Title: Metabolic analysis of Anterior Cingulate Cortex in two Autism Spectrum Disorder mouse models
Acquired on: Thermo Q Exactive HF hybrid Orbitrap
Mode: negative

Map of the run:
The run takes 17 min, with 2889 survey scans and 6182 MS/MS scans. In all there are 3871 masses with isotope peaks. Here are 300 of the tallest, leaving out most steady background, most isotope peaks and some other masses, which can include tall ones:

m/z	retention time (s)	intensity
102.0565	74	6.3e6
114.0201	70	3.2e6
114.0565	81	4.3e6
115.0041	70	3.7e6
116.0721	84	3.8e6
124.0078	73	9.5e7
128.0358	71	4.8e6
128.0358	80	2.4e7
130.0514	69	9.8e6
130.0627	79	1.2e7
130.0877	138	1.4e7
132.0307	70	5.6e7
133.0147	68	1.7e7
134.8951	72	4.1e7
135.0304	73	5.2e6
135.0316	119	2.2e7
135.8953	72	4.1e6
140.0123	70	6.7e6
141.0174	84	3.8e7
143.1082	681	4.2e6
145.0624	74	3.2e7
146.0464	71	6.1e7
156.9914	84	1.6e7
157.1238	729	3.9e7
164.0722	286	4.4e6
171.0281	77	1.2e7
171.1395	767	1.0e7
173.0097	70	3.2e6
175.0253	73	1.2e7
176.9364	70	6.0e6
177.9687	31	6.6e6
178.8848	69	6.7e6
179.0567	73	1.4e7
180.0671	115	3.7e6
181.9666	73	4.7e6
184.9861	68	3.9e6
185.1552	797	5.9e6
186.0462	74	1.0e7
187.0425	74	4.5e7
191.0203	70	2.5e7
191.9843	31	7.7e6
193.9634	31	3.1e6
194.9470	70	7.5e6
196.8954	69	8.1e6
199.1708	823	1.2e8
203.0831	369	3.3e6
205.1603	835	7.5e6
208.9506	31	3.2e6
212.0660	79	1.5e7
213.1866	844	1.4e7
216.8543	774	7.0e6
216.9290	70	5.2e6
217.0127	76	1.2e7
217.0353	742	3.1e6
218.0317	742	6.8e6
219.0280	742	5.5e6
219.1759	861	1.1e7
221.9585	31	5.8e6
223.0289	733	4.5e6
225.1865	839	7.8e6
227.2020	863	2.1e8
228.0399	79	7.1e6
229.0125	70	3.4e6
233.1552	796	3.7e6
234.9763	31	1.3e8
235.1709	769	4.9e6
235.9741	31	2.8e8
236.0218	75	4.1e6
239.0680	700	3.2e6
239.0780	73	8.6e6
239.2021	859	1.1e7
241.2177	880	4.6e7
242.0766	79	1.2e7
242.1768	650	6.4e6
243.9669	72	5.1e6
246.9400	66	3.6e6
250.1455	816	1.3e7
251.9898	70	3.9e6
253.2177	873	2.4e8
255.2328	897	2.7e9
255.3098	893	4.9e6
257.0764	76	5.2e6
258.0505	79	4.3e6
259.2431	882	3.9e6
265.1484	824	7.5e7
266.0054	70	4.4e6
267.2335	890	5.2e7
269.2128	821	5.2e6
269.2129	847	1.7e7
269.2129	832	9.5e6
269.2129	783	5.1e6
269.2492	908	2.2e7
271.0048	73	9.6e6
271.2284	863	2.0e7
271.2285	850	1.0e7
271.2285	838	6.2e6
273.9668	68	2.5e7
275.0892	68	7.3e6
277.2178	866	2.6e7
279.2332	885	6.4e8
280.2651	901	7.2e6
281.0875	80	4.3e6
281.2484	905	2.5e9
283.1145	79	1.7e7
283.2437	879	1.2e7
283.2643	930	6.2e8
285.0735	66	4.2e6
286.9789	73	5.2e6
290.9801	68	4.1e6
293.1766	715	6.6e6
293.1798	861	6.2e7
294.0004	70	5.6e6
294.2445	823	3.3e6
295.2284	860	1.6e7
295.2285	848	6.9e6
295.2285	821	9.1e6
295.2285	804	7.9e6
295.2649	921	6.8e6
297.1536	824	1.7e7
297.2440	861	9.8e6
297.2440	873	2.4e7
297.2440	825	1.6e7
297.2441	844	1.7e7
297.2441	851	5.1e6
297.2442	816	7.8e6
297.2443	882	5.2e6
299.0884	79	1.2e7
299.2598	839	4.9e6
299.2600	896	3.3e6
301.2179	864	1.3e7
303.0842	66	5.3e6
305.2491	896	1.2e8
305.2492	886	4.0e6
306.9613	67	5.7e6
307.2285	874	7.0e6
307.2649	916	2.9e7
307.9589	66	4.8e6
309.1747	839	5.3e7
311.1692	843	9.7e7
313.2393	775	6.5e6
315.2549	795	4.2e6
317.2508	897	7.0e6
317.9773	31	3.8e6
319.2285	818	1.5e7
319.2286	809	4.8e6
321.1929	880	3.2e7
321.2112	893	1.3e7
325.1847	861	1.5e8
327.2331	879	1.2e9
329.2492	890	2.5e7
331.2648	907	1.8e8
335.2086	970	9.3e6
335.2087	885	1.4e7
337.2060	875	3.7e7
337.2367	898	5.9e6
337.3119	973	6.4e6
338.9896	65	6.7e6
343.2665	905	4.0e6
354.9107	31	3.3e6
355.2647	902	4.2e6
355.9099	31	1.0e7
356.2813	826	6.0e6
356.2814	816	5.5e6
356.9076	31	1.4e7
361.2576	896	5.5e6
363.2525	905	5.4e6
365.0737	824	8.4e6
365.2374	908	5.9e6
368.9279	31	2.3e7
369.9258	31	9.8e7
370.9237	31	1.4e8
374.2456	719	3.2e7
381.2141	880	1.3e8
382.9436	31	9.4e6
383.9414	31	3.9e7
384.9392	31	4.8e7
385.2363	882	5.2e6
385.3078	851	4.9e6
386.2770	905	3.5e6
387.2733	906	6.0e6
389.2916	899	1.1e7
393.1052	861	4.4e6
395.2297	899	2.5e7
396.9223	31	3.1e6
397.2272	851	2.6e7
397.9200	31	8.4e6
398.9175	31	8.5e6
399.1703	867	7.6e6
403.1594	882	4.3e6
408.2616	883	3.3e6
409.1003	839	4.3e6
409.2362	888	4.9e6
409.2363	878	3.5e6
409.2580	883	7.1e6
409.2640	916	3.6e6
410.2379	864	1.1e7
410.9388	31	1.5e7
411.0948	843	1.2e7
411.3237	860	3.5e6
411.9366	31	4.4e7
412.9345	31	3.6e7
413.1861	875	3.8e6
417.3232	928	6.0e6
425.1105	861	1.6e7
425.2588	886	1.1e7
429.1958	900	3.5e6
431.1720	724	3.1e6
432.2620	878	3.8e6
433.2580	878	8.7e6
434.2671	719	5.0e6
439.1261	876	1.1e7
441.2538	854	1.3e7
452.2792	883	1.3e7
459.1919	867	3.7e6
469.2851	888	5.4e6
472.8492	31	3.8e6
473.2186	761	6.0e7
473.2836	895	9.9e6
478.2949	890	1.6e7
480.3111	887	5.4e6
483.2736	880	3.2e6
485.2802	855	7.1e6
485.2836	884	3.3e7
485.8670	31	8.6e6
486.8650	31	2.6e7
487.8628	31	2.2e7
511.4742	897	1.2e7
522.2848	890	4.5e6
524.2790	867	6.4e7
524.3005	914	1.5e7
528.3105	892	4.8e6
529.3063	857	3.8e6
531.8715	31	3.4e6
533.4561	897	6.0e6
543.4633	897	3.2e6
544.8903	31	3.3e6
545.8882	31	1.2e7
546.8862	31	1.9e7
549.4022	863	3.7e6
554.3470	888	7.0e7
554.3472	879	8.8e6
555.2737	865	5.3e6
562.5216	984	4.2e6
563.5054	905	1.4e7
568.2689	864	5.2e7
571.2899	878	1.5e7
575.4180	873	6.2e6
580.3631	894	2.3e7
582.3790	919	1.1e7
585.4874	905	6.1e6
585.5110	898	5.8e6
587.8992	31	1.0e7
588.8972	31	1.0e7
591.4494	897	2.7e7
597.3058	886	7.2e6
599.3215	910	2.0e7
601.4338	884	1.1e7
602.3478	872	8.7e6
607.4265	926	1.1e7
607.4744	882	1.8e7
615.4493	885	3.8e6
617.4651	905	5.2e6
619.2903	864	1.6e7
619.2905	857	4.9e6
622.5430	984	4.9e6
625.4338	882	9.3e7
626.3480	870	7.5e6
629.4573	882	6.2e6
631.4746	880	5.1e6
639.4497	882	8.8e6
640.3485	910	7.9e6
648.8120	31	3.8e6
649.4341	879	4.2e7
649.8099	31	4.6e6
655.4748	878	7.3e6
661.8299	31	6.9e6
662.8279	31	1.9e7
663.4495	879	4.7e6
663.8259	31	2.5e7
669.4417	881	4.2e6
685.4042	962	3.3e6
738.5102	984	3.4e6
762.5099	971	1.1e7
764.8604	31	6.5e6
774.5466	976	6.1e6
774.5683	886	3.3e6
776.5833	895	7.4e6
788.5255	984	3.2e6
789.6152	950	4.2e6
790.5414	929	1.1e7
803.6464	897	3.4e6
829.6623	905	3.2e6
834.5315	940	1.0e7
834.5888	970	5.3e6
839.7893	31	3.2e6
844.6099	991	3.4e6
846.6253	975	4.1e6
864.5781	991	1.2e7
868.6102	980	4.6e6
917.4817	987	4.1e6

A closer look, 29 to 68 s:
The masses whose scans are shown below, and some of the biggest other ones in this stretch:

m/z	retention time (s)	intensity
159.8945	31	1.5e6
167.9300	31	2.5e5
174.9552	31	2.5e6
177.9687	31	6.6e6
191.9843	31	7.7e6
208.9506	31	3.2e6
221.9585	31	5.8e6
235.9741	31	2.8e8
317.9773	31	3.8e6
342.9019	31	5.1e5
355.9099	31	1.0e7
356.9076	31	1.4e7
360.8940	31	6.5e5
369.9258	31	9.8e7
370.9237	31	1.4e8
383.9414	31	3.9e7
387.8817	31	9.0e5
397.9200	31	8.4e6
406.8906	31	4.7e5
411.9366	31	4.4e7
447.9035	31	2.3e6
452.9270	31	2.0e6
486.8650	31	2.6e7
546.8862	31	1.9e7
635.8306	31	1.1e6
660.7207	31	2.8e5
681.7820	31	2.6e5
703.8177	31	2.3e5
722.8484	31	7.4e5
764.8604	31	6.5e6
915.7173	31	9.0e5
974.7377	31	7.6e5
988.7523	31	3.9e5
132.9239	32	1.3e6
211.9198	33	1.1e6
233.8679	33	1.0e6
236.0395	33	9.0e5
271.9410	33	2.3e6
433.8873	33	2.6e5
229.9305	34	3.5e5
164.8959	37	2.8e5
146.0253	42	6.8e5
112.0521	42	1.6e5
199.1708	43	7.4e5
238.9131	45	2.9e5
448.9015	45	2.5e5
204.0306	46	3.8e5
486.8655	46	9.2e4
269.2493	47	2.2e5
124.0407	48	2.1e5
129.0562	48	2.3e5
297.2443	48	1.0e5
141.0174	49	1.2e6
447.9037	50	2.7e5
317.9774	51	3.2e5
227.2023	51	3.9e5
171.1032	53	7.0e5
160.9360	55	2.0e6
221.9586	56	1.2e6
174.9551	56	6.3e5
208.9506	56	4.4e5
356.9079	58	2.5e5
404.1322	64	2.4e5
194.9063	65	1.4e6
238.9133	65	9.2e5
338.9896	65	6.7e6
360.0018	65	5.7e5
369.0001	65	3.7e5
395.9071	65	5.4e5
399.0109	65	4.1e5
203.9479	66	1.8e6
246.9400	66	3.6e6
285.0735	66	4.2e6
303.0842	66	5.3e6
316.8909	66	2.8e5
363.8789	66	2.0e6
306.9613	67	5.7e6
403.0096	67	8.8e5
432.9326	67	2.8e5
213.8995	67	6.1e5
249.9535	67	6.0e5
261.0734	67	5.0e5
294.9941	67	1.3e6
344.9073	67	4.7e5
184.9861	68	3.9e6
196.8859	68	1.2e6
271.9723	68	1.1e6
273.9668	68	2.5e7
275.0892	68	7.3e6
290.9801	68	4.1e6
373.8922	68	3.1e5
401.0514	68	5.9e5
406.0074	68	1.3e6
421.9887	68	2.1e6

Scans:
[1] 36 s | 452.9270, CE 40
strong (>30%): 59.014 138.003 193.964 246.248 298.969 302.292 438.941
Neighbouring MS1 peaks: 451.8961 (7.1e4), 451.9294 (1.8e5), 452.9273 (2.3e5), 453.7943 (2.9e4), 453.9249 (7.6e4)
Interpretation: Best ion formula, uncertain: C20H9Cl4O4-. Some main peaks are unassigned, so the spectrum may be mixed.

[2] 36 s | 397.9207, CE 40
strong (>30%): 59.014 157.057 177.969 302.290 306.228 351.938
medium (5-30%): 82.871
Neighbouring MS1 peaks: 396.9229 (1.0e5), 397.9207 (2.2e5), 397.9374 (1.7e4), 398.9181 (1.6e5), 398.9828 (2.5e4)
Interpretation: Likely inorganic or metal-containing ion. A better scan would help confirm this.

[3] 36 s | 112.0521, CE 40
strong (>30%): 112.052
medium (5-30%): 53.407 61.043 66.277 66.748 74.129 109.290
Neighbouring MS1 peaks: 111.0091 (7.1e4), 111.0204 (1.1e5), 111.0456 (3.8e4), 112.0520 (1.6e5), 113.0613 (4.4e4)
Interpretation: Best ion formula, uncertain: C4H6N3O-. A better scan would help confirm this.

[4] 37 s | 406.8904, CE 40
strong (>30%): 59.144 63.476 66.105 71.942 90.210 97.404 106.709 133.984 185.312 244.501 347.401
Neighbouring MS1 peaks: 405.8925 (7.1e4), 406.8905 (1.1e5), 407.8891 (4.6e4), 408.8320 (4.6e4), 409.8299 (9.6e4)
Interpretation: Likely inorganic or metal-containing ion. A better scan would help confirm this.

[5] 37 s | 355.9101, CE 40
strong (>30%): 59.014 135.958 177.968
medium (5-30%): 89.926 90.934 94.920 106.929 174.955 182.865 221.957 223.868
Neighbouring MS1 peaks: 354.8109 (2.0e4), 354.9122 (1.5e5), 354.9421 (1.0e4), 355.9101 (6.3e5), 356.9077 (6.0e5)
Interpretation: Likely inorganic or metal-containing ion.

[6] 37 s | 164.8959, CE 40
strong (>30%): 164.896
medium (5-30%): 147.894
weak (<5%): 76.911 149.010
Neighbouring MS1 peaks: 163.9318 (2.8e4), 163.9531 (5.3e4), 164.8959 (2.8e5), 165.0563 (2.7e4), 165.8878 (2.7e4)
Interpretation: Likely inorganic or metal-containing ion. A better scan would help confirm this.

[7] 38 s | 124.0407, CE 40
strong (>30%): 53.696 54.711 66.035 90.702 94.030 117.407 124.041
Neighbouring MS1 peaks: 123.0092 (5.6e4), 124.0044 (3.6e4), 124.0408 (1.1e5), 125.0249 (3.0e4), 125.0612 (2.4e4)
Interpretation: C6H6NO2-; most likely C6H7NO2 as [M-H]-. No structure assigned.

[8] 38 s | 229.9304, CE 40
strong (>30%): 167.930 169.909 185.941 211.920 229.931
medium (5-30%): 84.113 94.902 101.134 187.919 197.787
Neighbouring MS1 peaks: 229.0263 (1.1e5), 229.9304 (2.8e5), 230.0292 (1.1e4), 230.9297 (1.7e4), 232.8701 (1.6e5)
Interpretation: Likely inorganic or metal-containing ion.

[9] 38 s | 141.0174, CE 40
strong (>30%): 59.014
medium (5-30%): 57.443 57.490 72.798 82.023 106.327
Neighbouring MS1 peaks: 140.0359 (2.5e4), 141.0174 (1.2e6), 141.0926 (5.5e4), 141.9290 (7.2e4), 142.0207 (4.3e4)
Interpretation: Likely salt cluster ion: C4H6O4Na-. A better scan would help confirm this.

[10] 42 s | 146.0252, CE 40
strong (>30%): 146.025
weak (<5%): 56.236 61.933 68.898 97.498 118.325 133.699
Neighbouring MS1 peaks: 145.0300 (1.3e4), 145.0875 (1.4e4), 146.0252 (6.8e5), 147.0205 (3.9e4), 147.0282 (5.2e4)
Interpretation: Ion formula C8H4NO2-; adduct and structure open. A better scan would help confirm this.

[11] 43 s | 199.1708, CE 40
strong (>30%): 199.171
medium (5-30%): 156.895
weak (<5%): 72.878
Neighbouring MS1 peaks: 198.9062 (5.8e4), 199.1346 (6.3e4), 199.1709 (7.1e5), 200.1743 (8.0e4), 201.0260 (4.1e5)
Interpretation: Best ion formula, uncertain: C12H23O2-. A better scan would help confirm this.

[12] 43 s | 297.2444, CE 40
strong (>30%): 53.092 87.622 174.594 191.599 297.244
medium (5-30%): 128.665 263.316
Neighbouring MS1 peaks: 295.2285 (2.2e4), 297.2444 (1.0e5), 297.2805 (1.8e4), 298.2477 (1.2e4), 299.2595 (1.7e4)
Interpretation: Best ion formula, uncertain: C18H33O3-. A better scan would help confirm this. Some main peaks are unassigned, so the spectrum may be mixed.

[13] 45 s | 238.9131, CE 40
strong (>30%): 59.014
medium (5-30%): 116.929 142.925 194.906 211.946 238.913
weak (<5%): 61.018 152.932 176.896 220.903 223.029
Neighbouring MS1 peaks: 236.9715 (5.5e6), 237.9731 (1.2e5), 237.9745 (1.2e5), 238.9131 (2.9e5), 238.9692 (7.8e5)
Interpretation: Likely inorganic or metal-containing ion. The spectrum may be mixed.

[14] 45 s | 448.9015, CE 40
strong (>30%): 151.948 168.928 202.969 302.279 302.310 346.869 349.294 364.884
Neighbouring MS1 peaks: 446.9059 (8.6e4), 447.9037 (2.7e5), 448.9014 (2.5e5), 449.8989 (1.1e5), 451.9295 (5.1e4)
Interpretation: Likely inorganic or metal-containing ion.

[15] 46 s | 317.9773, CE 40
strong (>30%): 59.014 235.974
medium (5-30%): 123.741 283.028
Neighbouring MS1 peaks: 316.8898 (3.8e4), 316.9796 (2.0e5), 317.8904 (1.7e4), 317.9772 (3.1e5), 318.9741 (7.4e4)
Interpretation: Likely salt cluster ion: C6H11NO8PNaK-. A better scan would help confirm this.

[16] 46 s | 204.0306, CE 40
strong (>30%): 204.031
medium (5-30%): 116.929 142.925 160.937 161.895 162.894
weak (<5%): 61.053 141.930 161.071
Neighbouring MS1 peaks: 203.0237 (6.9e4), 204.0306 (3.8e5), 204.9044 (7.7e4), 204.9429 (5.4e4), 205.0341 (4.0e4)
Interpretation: Likely inorganic or metal-containing ion.

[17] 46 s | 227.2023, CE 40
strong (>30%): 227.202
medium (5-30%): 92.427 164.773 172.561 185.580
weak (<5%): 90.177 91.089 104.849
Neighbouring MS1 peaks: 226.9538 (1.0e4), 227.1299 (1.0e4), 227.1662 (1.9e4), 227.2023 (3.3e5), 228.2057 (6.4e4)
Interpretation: Best ion formula, uncertain: C14H27O2-. A better scan would help confirm this.

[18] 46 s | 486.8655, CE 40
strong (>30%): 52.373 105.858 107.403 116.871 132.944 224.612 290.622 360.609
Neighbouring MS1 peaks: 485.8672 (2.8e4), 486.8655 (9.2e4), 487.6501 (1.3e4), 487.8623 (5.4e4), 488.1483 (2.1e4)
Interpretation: Likely inorganic or metal-containing ion. A better scan would help confirm this.

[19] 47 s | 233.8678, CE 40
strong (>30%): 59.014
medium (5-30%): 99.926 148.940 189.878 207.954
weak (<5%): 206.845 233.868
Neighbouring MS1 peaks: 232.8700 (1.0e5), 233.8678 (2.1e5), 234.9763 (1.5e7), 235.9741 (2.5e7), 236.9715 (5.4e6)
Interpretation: Likely inorganic or metal-containing ion.

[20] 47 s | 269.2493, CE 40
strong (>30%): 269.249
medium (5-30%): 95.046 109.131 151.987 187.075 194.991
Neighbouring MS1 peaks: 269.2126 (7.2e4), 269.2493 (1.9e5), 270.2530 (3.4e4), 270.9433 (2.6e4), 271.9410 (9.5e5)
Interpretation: Best ion formula, uncertain: C17H33O2-.

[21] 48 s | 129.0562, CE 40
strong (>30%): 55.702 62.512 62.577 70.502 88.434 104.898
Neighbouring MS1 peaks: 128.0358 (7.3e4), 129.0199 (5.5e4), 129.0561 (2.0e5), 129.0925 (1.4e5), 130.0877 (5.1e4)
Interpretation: Best ion formula, uncertain: C6H9O3-. A better scan would help confirm this. Some main peaks are unassigned, so the spectrum may be mixed.

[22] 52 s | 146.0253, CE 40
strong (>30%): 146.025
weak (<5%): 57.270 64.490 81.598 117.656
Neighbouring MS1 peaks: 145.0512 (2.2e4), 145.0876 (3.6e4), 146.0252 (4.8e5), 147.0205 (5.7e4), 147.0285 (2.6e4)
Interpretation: Best ion formula, uncertain: C8H4NO2-. A better scan would help confirm this.

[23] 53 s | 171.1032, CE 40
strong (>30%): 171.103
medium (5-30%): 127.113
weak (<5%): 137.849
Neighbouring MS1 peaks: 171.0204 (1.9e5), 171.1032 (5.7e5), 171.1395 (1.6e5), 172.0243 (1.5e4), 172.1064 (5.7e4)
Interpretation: Ion formula C9H15O3-; adduct and structure open. A better scan would help confirm this.
Assigned peaks:
- 127.113 C8H15O- (loss of CO2)
- 171.103 C9H15O3- (precursor)

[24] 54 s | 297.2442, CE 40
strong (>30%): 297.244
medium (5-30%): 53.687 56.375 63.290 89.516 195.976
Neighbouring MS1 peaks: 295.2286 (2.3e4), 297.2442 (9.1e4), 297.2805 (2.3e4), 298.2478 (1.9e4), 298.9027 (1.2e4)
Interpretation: Best ion formula, uncertain: C18H33O3-. A better scan would help confirm this. Some main peaks are unassigned, so the spectrum may be mixed.

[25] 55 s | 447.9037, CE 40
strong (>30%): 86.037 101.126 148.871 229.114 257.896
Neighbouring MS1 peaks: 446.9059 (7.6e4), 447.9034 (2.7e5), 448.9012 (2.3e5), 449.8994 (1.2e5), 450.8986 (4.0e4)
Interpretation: Likely inorganic or metal-containing ion. A better scan would help confirm this.

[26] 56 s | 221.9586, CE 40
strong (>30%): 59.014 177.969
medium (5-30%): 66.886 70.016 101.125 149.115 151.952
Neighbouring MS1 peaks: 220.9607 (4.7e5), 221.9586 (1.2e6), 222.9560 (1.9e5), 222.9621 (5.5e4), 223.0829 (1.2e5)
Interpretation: Likely inorganic or metal-containing ion. A better scan would help confirm this.

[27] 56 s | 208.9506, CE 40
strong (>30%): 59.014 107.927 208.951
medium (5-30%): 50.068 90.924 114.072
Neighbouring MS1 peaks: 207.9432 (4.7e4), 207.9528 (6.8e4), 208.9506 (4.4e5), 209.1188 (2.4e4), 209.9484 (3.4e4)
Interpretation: Likely inorganic or metal-containing ion. A better scan would help confirm this.

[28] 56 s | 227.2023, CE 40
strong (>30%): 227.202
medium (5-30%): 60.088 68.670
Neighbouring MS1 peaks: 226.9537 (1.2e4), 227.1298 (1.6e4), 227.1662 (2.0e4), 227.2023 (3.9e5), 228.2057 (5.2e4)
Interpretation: Best ion formula, uncertain: C14H27O2-. A better scan would help confirm this.

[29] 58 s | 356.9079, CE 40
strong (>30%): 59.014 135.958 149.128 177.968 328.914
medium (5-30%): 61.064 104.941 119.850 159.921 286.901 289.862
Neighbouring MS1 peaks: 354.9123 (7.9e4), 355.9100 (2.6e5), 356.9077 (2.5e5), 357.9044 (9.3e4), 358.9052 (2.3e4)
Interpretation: Likely inorganic or metal-containing ion.

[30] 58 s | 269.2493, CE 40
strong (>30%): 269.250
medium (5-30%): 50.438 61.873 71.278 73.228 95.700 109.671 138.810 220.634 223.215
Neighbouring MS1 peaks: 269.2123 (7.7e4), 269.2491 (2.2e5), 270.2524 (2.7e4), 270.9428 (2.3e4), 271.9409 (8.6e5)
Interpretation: Best ion formula, uncertain: C17H33O2-. A better scan would help confirm this.

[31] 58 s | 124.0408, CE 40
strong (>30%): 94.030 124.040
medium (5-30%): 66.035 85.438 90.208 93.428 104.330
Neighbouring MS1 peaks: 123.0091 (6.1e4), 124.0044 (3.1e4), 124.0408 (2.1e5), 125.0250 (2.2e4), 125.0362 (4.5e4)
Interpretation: C6H6NO2-; most likely C6H7NO2 as [M-H]-. No structure assigned.
Candidates for C6H7NO2 [M-H]-, with the chance of each:
- 5-(hydroxymethyl)-1H-pyrrole-2-carbaldehyde, O=Cc1ccc(CO)[nH]1 33%
- 4-(hydroxymethyl)-1H-pyrrole-2-carbaldehyde, O=Cc1cc(CO)c[nH]1 11%
- 3-(hydroxymethyl)-1H-pyrrole-2-carbaldehyde, O=Cc1[nH]ccc1CO 3%
- something else 53%
Assigned peaks:
- 66.035 C4H4N- (loss of C2H2O2)
- 94.030 C5H4NO- (loss of CH2O)
- 124.040 C6H6NO2- (precursor)

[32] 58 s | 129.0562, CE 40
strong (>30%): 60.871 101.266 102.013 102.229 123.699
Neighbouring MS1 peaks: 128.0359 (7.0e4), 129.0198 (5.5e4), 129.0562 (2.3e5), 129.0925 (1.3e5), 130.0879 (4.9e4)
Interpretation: Best ion formula, uncertain: C6H9O3-. A better scan would help confirm this. Some main peaks are unassigned, so the spectrum may be mixed.

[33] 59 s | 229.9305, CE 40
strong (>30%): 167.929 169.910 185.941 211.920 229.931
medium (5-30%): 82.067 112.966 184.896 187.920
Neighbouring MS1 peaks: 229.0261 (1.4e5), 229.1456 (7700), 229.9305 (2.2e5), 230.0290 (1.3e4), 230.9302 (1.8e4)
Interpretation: Likely inorganic or metal-containing ion.

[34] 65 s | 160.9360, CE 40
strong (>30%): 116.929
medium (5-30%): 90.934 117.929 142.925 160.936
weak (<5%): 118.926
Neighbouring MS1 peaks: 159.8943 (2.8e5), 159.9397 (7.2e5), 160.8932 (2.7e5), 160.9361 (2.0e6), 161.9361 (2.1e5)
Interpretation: Likely inorganic or metal-containing ion.

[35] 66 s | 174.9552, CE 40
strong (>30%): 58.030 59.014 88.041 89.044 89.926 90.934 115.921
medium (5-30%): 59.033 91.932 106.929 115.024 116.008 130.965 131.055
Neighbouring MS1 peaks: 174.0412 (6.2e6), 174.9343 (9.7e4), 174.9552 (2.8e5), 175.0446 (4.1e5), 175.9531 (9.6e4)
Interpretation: Likely inorganic or metal-containing ion. A better scan would help confirm this. The spectrum may be mixed.

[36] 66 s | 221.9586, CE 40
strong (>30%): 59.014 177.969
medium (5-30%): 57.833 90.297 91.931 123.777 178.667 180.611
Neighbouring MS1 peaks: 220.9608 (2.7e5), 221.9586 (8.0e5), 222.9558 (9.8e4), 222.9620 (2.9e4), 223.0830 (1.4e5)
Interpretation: Likely inorganic or metal-containing ion. A better scan would help confirm this.

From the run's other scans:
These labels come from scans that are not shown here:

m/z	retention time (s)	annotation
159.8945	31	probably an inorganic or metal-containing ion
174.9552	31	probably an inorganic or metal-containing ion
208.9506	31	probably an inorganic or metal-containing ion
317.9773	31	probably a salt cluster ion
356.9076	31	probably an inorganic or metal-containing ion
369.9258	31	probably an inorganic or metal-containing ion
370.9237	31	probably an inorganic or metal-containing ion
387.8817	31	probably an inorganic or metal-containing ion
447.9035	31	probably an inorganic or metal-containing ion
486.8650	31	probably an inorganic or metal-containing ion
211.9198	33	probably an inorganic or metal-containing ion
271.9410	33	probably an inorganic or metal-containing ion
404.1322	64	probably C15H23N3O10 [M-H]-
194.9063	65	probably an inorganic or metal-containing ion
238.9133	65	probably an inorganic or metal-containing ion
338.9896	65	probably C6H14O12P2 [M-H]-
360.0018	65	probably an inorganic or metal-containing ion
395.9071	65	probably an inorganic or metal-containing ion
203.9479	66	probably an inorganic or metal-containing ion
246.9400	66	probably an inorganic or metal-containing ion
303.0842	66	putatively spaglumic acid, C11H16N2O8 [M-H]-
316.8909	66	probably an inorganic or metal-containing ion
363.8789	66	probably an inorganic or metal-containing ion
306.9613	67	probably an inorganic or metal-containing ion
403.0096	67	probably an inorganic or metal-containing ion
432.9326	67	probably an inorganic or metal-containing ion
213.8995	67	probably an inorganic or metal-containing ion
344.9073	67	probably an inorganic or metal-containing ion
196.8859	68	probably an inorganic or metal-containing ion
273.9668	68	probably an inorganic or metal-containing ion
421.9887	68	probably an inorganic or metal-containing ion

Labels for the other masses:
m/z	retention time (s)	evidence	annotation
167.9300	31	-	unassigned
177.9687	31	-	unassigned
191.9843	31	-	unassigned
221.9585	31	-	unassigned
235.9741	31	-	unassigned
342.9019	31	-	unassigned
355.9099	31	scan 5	probably an inorganic or metal-containing ion
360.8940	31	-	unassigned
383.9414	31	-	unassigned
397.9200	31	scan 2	probably an inorganic or metal-containing ion
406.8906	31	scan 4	probably an inorganic or metal-containing ion
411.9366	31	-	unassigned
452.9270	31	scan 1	tentatively C20H9Cl4O4- (the spectrum may be mixed)
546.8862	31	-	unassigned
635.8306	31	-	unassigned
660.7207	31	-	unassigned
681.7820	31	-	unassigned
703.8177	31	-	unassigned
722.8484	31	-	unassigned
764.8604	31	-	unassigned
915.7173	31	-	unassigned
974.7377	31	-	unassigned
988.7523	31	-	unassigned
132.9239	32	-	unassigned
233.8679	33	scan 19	probably an inorganic or metal-containing ion
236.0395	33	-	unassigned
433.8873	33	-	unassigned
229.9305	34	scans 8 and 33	probably an inorganic or metal-containing ion
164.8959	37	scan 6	probably an inorganic or metal-containing ion
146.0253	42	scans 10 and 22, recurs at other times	probably C8H4NO2- (perhaps background, or a peak's tail)
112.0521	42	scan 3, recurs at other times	tentatively C4H6N3O- (perhaps background, or a peak's tail)
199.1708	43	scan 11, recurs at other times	tentatively C12H23O2- (perhaps background, or a peak's tail)
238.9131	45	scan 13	probably an inorganic or metal-containing ion
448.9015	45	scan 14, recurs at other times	probably an inorganic or metal-containing ion (perhaps background, or a peak's tail)
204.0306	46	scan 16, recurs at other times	probably an inorganic or metal-containing ion (perhaps background, or a peak's tail)
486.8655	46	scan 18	probably an inorganic or metal-containing ion
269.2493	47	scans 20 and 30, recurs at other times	tentatively C17H33O2- (perhaps background, or a peak's tail)
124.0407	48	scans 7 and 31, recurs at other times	probably C6H7NO2 [M-H]- (perhaps background, or a peak's tail)
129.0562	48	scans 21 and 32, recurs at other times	tentatively C6H9O3- (the spectrum may be mixed) (perhaps background, or a peak's tail)
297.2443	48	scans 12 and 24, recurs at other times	tentatively C18H33O3- (the spectrum may be mixed) (perhaps background, or a peak's tail)
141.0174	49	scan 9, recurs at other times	probably a salt cluster ion (perhaps background, or a peak's tail)
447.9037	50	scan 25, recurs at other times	probably an inorganic or metal-containing ion (perhaps background, or a peak's tail)
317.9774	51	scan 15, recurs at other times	probably a salt cluster ion (perhaps background, or a peak's tail)
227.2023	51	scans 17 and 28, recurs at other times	tentatively C14H27O2- (perhaps background, or a peak's tail)
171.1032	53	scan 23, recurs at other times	probably C9H15O3- (perhaps background, or a peak's tail)
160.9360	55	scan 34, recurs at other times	probably an inorganic or metal-containing ion (perhaps background, or a peak's tail)
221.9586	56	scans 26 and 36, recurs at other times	probably an inorganic or metal-containing ion (perhaps background, or a peak's tail)
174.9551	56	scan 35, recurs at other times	probably an inorganic or metal-containing ion (perhaps background, or a peak's tail)
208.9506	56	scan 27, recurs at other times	probably an inorganic or metal-containing ion (perhaps background, or a peak's tail)
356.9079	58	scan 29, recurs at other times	probably an inorganic or metal-containing ion (perhaps background, or a peak's tail)
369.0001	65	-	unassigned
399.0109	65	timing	probably [M+CH3COO]- of the molecule that gives 338.9896 (C6H14O12P2)
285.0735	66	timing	probably [M-H-H2O]- of the molecule that gives 303.0842 (putatively spaglumic acid)
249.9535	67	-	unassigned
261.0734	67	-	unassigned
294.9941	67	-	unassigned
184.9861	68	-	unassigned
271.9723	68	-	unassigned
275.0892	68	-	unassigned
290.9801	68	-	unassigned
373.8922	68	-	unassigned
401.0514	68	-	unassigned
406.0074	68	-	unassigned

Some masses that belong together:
- At 65 s, 2 masses probably come from one molecule, C6H14O12P2: 338.9896 [M-H]- and 399.0109 [M+CH3COO]-.
- At 66 s, 2 masses probably come from one molecule, putatively spaglumic acid (C11H16N2O8): 303.0842 [M-H]- and 285.0735 [M-H-H2O]-.